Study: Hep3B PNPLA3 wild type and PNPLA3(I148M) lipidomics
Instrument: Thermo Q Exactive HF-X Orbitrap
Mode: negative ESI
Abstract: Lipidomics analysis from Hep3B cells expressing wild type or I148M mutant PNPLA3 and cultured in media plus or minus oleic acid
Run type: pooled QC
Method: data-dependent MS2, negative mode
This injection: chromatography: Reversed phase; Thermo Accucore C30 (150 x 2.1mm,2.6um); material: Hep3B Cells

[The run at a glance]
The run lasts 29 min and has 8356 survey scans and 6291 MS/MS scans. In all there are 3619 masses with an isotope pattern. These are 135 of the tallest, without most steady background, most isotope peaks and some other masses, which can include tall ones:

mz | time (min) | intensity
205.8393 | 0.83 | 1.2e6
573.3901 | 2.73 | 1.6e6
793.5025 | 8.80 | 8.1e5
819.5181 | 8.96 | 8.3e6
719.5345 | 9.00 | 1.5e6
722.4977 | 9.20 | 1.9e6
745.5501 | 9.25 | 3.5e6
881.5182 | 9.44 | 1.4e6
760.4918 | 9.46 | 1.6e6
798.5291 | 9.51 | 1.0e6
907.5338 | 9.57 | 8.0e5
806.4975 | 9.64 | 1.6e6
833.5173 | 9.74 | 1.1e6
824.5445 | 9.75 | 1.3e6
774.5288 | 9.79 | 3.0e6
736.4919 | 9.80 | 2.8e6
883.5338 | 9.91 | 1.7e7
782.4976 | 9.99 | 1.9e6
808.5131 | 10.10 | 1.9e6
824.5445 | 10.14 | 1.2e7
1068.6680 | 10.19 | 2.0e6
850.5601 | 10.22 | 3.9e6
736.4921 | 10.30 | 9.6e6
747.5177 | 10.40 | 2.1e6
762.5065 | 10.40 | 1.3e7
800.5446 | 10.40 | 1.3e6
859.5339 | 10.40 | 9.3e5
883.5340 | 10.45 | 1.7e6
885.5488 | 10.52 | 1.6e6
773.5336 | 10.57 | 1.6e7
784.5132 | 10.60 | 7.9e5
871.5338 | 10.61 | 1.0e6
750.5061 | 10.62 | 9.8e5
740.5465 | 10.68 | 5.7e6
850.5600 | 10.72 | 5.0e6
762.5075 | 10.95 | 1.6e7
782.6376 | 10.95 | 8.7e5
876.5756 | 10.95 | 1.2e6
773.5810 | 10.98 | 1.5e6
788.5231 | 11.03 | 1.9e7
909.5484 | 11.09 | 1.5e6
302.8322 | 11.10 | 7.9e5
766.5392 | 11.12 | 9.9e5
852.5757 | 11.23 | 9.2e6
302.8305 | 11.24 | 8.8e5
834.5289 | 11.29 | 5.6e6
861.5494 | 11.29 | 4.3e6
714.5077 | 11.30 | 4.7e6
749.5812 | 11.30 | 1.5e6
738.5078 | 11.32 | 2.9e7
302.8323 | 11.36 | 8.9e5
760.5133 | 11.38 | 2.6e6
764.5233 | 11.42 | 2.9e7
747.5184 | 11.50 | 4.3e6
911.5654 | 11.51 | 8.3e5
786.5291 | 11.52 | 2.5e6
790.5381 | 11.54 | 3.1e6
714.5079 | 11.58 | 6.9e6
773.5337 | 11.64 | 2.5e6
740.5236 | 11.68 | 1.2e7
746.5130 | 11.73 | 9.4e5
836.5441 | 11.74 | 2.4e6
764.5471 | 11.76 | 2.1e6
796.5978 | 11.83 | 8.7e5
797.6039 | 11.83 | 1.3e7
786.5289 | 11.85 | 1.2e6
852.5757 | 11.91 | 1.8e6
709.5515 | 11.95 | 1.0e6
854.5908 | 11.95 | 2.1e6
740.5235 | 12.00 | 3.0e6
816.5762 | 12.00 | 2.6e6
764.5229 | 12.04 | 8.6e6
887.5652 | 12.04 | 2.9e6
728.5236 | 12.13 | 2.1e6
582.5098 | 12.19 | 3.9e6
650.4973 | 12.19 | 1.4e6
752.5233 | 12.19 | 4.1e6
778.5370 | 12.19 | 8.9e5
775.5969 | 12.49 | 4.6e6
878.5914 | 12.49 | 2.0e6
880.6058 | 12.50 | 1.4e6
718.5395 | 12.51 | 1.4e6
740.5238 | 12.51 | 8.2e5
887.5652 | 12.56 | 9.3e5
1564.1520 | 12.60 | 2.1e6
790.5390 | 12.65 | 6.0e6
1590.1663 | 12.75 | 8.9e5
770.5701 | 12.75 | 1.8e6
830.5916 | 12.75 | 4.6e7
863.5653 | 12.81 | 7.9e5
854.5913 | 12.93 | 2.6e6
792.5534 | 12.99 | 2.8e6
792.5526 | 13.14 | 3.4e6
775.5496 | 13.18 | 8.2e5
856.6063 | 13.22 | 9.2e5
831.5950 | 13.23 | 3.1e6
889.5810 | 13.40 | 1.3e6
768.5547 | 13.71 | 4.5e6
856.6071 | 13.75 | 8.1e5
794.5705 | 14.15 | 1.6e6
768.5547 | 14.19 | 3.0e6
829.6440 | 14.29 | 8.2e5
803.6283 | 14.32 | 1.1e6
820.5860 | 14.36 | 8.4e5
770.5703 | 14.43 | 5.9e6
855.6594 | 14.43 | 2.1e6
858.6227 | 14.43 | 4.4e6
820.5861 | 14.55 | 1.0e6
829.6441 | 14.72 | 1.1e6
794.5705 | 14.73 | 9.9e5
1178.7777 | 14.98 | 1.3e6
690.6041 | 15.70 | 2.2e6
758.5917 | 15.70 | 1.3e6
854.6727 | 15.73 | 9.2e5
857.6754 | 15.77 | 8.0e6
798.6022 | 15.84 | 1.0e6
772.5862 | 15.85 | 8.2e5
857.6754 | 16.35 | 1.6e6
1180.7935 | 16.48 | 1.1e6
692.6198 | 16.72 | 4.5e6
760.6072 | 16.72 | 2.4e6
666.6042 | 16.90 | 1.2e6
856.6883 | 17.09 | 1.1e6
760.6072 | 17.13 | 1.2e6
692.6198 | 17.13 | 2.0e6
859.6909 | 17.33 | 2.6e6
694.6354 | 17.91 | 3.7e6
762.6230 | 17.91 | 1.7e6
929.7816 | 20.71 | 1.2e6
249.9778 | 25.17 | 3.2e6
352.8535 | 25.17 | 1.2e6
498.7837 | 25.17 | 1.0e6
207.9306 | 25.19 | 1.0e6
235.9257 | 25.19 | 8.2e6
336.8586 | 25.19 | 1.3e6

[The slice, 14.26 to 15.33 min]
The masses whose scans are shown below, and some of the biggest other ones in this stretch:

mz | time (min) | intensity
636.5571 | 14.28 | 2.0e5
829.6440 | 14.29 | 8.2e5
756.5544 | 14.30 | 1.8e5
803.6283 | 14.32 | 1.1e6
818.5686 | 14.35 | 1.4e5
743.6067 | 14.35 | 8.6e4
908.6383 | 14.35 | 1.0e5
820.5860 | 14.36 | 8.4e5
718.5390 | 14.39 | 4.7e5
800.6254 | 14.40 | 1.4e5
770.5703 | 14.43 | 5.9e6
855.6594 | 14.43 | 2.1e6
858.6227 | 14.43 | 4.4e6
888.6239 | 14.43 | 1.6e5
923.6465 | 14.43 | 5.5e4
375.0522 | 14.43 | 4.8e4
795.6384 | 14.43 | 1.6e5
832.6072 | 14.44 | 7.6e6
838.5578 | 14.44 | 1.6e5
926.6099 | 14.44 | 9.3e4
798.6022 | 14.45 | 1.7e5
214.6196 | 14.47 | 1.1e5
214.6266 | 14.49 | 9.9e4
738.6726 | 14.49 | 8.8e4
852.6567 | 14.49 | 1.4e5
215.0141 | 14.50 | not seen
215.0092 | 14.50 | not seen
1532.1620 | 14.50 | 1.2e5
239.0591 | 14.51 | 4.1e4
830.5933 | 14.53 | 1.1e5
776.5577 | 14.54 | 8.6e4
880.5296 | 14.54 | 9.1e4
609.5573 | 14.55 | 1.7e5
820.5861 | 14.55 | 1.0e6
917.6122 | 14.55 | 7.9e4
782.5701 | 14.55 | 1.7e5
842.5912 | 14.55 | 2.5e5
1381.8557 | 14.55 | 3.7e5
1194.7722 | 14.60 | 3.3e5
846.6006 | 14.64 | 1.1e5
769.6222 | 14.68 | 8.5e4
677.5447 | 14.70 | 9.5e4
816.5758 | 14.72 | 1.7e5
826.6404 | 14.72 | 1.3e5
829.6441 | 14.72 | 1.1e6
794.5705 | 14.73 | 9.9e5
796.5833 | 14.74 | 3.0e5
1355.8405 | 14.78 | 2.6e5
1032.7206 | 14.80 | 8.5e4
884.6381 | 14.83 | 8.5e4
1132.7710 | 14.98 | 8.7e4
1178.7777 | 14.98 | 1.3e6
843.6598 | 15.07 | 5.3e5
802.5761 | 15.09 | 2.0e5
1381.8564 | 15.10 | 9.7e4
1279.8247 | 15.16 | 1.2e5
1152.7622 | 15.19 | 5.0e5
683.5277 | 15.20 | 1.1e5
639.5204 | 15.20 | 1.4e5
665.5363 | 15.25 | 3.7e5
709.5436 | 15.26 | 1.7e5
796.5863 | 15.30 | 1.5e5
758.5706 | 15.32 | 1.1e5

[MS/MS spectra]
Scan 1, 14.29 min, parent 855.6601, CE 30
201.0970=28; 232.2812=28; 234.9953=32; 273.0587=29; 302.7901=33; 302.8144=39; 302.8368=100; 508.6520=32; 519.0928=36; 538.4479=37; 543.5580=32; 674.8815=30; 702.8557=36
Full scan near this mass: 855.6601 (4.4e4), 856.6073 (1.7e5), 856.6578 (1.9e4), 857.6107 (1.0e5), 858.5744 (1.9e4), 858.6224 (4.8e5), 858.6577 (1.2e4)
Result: The ion is C48H92N2O8P-. This scan alone may not settle the call. Much of the strong signal is not assigned to this ion.

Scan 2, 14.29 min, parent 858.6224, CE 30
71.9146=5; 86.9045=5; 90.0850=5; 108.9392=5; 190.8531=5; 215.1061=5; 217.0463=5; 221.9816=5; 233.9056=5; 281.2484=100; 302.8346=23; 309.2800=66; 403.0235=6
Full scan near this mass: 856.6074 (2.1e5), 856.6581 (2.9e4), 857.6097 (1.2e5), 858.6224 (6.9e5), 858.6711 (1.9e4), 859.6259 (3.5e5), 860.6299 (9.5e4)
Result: Likely formula C46H88NO8P ([M+HCOO]-, ion C47H89NO10P-). Likely class: Glycerophospholipids.
Peak formulas, by exact mass: 215.1061 C7H20O5P-; 221.9816 C5H5NO7P-; 281.2484 C18H33O2-; 309.2800 C20H37O2-

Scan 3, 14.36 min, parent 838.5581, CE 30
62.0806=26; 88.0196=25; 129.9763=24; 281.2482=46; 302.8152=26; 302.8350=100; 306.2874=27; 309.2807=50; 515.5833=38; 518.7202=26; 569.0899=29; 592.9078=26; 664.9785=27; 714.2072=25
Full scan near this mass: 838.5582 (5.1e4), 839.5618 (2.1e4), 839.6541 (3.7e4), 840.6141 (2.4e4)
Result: Tentative composition C44H82NNaO10P-. Another ion of the same compound would help confirm this. Much of the strong signal is not assigned to this ion.

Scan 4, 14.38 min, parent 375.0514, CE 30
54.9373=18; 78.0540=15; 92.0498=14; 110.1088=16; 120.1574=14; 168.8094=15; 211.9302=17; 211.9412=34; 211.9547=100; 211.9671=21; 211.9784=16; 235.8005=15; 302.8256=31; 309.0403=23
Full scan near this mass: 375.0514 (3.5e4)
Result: Likely inorganic or metal-containing ion.

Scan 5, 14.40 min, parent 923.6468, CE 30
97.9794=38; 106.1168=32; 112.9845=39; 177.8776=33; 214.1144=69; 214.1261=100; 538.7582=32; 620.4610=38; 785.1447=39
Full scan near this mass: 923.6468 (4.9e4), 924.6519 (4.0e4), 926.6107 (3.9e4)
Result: Tentative composition C49H93N2NaO10P-. Another ion of the same compound would help confirm this.

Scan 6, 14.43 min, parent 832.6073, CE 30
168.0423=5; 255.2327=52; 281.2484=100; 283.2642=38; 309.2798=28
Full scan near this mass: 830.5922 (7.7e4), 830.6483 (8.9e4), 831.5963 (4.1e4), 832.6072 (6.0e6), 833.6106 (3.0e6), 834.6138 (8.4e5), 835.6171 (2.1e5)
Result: Likely formula C44H86NO8P ([M+HCOO]-, ion C45H87NO10P-). Likely class: Glycerophospholipids.
Peak formulas, by exact mass: 168.0423 C4H11NO4P-; 255.2327 C16H31O2-; 281.2484 C18H33O2-; 283.2642 C18H35O2-; 309.2798 C20H37O2-

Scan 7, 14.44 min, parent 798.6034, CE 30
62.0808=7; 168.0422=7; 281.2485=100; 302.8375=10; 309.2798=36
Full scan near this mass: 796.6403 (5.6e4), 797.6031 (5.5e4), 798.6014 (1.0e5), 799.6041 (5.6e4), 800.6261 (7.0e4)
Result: Likely formula C45H86NO8P ([M-H]-, ion C45H85NO8P-). Likely class: Glycerophospholipids.
Peak formulas, by exact mass: 168.0422 C4H11NO4P-; 281.2485 C18H33O2-; 309.2798 C20H37O2-
Ranked candidates for C45H86NO8P [M-H]-: CCCCCCC=CCCCCCCCCCCCC(=O)OC(COC(=O)CCCCCCCCCC=CCCCCCC)COP(=O)(O)OCCN(C)C (0.07); Pe-nme2(20:1(11Z)/18:1(11Z)), CCCCCCC=CCCCCCCCCCC(=O)OC(COC(=O)CCCCCCCCCC=CCCCCCCCC)COP(=O)(O)OCCN(C)C (0.05); none of these (0.88)

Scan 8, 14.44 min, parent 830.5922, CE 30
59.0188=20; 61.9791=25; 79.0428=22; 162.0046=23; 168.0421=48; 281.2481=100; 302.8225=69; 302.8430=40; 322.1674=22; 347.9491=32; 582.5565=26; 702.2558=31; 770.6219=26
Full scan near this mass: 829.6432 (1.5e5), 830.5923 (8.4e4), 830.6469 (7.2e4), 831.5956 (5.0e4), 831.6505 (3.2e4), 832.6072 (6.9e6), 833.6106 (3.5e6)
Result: Likely the lipid PC 36:2 (C44H84NO8P, [M+HCOO]-).

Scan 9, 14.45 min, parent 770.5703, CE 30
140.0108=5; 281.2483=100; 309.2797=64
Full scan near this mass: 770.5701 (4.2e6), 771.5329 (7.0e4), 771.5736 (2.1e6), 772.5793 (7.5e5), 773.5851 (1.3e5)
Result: Lipid: PE 18:1_20:1 (C43H82NO8P, [M-H]-). Chain lengths come from the fragments; sn-positions and double-bond positions are open.
Peak formulas, by exact mass: 140.0108 C2H7NO4P-; 281.2483 C18H33O2-; 309.2797 C20H37O2-

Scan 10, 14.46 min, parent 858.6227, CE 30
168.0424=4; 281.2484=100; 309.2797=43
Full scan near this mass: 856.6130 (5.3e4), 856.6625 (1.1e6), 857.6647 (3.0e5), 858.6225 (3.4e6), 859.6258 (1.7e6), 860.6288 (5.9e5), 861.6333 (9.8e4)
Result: Likely formula C46H88NO8P ([M+HCOO]-, ion C47H89NO10P-). Likely class: Glycerophospholipids.
Peak formulas, by exact mass: 168.0424 C4H11NO4P-; 281.2484 C18H33O2-; 309.2797 C20H37O2-

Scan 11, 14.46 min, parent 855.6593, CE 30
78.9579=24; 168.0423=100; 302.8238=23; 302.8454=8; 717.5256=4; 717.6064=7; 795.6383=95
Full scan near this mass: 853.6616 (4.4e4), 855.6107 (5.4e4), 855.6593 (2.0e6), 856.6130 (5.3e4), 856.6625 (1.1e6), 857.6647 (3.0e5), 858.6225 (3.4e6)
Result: Lipid: SM 42:3;O2 (C47H91N2O6P, [M+HCOO]-). Only the total of carbons and double bonds is known.
Peak formulas, by exact mass: 168.0423 C4H11NO4P-; 717.6064 C44H82N2O3P-; 795.6383 C46H88N2O6P- (C2H4O2 lost)

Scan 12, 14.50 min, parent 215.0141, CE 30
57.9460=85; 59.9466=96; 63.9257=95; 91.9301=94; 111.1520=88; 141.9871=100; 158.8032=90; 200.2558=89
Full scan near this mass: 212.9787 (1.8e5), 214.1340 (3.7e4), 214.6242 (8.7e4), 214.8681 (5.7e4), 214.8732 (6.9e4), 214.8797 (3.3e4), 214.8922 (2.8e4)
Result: Likely inorganic or metal-containing ion.

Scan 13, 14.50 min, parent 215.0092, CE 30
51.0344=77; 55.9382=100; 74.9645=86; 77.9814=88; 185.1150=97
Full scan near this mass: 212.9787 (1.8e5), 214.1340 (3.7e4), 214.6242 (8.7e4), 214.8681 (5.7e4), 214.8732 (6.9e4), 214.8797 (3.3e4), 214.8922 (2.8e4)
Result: Likely inorganic or metal-containing ion.

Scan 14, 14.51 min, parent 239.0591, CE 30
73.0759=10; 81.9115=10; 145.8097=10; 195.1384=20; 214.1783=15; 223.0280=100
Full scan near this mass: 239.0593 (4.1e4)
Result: Ranked ion formulas (unconfirmed): C11H12ClN2O2-, score 0.11.

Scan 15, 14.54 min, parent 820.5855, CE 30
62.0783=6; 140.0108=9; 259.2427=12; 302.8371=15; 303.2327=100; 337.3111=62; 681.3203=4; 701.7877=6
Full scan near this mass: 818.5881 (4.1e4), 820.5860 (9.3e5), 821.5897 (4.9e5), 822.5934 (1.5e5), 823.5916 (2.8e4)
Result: phosphatidylethanolamine; PE 20:4_22:1; C47H84NO8P; [M-H]-.
Peak formulas, by exact mass: 140.0108 C2H7NO4P-; 259.2427 C19H31-; 303.2327 C20H31O2-; 337.3111 C22H41O2-

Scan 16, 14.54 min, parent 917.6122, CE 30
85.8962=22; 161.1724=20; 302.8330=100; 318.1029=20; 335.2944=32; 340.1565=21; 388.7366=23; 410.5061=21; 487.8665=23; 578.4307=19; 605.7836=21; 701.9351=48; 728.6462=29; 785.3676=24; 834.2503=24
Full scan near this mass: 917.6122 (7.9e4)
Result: Tentative composition C49H90O13P-. Much of the strong signal is not assigned to this ion.

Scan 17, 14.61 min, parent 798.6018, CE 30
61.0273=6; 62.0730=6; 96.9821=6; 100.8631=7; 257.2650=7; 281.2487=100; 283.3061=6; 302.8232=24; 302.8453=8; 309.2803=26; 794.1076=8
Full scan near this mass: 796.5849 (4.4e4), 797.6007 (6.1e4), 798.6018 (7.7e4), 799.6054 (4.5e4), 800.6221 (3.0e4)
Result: Likely formula C45H86NO8P ([M-H]-, ion C45H85NO8P-). Likely class: Glycerophospholipids.
Peak formulas, by exact mass: 281.2487 C18H33O2-; 309.2803 C20H37O2-
Ranked candidates for C45H86NO8P [M-H]-: CCCCCCC=CCCCCCCCCCCCC(=O)OC(COC(=O)CCCCCCCC=CCCCCCCCC)COP(=O)(O)OCCN(C)C (0.16); CCCCCCC=CCCCCCCCCCCCC(=O)OC(COC(=O)CCCCCCCCCC=CCCCCCC)COP(=O)(O)OCCN(C)C (0.08); none of these (0.76)

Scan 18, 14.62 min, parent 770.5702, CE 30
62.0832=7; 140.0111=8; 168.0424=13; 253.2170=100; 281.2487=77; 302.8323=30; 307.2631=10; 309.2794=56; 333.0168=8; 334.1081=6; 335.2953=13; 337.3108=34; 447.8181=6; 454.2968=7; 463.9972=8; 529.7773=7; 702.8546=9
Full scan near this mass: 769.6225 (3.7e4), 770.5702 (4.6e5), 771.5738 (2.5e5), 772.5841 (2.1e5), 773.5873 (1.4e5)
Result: Level 3: PE 38:2 | C43H82NO8P | [M-H]-.
Peak formulas, by exact mass: 140.0111 C2H7NO4P-; 168.0424 C4H11NO4P-; 253.2170 C16H29O2-; 281.2487 C18H33O2-; 307.2631 C20H35O2-; 309.2794 C20H37O2-; 335.2953 C22H39O2-; 337.3108 C22H41O2-

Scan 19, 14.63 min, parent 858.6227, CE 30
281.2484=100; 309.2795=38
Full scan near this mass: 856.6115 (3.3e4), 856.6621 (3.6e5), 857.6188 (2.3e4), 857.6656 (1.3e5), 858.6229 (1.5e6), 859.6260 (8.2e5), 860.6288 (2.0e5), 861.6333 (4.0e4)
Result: Likely formula C46H88NO8P ([M+HCOO]-, ion C47H89NO10P-). Likely class: Glycerophospholipids.
Peak formulas, by exact mass: 281.2484 C18H33O2-; 309.2795 C20H37O2-

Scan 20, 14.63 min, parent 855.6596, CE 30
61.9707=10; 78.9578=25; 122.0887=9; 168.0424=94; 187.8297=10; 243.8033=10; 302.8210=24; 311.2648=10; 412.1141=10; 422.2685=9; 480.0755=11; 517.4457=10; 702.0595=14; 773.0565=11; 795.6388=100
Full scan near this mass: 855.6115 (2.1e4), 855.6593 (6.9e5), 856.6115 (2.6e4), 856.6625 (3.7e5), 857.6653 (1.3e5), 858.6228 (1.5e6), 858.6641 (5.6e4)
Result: Fragments are those of a sphingomyelin. Mass fits SM 42:3;O2, C47H91N2O6P, as [M+HCOO]-. Only the total of carbons and double bonds is known.
Peak formulas, by exact mass: 168.0424 C4H11NO4P-; 795.6388 C46H88N2O6P- (C2H4O2 lost)

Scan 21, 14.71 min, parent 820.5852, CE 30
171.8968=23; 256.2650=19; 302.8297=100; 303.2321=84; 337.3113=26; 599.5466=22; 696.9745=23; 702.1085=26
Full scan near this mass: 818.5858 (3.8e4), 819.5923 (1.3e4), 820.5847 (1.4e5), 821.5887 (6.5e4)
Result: Tentative composition C47H83NO8P-. Much of the strong signal is not assigned to this ion.

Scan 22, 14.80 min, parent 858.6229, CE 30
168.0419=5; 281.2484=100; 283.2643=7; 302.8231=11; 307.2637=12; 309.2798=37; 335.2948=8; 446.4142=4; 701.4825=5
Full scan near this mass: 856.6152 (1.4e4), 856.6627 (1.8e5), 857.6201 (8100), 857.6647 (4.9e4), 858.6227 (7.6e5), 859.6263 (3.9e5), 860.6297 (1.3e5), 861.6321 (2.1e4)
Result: Likely formula C46H88NO8P ([M+HCOO]-, ion C47H89NO10P-). Likely class: Glycerophospholipids.
Peak formulas, by exact mass: 281.2484 C18H33O2-; 283.2643 C18H35O2-; 307.2637 C20H35O2-; 309.2798 C20H37O2-; 335.2948 C22H39O2-

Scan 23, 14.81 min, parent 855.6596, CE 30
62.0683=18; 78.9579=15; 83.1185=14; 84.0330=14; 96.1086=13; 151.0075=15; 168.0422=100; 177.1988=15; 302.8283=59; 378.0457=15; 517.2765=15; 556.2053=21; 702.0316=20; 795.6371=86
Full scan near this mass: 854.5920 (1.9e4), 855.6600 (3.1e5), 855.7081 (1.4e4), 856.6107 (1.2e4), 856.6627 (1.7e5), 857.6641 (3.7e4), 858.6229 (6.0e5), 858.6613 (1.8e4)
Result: sphingomyelin; SM 42:3;O2; C47H91N2O6P; [M+HCOO]-. Only the total of carbons and double bonds is known.
Peak formulas, by exact mass: 168.0422 C4H11NO4P-; 795.6371 C46H88N2O6P- (C2H4O2 lost)

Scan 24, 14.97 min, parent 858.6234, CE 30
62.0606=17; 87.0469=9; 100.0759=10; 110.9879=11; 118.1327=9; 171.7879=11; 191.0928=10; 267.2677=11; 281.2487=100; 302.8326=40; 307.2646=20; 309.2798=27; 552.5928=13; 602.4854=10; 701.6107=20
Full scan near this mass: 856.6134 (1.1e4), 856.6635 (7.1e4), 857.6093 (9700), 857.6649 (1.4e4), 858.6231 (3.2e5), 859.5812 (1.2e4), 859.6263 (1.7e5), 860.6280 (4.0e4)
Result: Likely the lipid PC 38:2 (C46H88NO8P, [M+HCOO]-).
Peak formulas, by exact mass: 62.0606 C2H8NO-; 100.0759 C5H10NO-; 191.0928 C8H15O5-; 281.2487 C18H33O2-; 307.2646 C20H35O2-; 309.2798 C20H37O2-

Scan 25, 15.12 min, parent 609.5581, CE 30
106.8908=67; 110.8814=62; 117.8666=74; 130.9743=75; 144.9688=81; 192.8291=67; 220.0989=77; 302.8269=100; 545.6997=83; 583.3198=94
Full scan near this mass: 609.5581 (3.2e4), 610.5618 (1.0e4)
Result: Likely inorganic or metal-containing ion.

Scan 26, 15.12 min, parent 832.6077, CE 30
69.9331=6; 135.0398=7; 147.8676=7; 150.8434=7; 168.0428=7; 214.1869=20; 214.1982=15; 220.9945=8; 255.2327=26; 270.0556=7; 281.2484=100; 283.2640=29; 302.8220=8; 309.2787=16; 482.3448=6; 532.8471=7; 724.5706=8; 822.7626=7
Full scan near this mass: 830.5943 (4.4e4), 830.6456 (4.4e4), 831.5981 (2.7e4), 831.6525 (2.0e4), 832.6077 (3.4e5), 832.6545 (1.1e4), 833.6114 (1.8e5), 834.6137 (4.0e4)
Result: Likely formula C44H86NO8P ([M+HCOO]-, ion C45H87NO10P-). Likely class: Glycerophospholipids.
Peak formulas, by exact mass: 168.0428 C4H11NO4P-; 255.2327 C16H31O2-; 281.2484 C18H33O2-; 283.2640 C18H35O2-; 309.2787 C20H37O2-

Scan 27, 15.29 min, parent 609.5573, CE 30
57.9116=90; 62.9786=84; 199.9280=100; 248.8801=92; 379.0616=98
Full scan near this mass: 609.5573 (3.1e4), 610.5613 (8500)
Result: Likely inorganic or metal-containing ion.

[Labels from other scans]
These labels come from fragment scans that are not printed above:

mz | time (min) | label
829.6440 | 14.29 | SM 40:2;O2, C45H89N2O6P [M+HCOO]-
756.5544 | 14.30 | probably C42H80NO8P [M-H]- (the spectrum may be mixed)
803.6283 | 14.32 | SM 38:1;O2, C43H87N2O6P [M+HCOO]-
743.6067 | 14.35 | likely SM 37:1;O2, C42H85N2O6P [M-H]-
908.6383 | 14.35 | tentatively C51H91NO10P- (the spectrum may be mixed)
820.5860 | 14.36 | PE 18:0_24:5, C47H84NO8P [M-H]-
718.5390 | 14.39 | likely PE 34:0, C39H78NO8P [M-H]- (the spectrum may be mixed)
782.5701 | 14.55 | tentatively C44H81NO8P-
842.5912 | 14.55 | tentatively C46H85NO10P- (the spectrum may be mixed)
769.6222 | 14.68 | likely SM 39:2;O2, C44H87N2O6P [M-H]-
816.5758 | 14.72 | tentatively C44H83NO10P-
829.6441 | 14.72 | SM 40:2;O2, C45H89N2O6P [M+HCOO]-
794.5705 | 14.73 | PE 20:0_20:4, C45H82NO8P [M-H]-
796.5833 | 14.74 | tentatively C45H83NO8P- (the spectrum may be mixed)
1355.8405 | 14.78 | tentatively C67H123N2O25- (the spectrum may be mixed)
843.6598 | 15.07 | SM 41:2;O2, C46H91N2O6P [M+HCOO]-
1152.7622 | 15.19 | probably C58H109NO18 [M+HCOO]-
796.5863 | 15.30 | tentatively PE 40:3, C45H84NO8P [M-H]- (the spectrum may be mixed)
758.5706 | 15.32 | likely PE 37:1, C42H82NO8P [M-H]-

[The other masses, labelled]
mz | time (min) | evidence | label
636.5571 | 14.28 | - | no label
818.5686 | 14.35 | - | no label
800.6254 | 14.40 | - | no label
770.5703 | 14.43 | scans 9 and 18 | PE 18:1_20:1, C43H82NO8P [M-H]-
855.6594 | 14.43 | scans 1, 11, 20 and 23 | SM 42:3;O2, C47H91N2O6P [M+HCOO]-
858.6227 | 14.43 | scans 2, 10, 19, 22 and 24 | likely PC 38:2, C46H88NO8P [M+HCOO]-
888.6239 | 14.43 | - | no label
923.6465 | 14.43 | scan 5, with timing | probably [M+HCOO+HCOONa]- of the molecule that gives 855.6594 (SM 42:3;O2)
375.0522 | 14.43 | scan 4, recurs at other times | probably an inorganic or metal-containing ion (perhaps background, or a peak's tail)
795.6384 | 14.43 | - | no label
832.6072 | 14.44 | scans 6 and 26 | probably C44H86NO8P [M+HCOO]-
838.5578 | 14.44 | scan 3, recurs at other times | tentatively C44H82NNaO10P- (the spectrum may be mixed) (perhaps background, or a peak's tail)
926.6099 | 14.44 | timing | probably [M+HCOO+HCOONa]- of the molecule that gives 858.6227 (likely PC 38:2)
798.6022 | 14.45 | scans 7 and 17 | probably C45H86NO8P [M-H]-
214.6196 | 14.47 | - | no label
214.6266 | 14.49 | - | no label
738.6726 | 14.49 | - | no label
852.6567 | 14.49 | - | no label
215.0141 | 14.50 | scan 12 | probably an inorganic or metal-containing ion (not in the survey scan, so doubtful)
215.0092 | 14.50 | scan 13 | probably an inorganic or metal-containing ion (not in the survey scan, so doubtful)
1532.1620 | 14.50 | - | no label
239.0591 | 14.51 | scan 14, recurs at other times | no label (perhaps background, or a peak's tail)
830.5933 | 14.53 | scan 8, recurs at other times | likely PC 36:2, C44H84NO8P [M+HCOO]- (perhaps background, or a peak's tail)
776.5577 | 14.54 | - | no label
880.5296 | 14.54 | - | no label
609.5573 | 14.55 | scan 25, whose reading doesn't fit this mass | no label
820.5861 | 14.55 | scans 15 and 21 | PE 20:4_22:1, C47H84NO8P [M-H]-
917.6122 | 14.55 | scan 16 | tentatively C49H90O13P- (the spectrum may be mixed)
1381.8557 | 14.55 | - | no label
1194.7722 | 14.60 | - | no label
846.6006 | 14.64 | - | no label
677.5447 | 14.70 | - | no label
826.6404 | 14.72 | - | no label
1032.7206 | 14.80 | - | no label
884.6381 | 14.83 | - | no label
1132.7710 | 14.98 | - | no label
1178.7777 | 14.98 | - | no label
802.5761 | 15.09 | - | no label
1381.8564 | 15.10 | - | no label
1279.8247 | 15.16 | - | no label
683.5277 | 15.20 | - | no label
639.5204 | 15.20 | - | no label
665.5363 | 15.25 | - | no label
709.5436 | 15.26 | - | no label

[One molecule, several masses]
- At 14.43 min, 2 masses probably come from one molecule, likely PC 38:2 (C46H88NO8P): 858.6227 [M+HCOO]- and 926.6099 [M+HCOO+HCOONa]-.
- At 14.43 min, 2 masses probably come from one molecule, SM 42:3;O2 (C47H91N2O6P): 855.6594 [M+HCOO]- and 923.6465 [M+HCOO+HCOONa]-.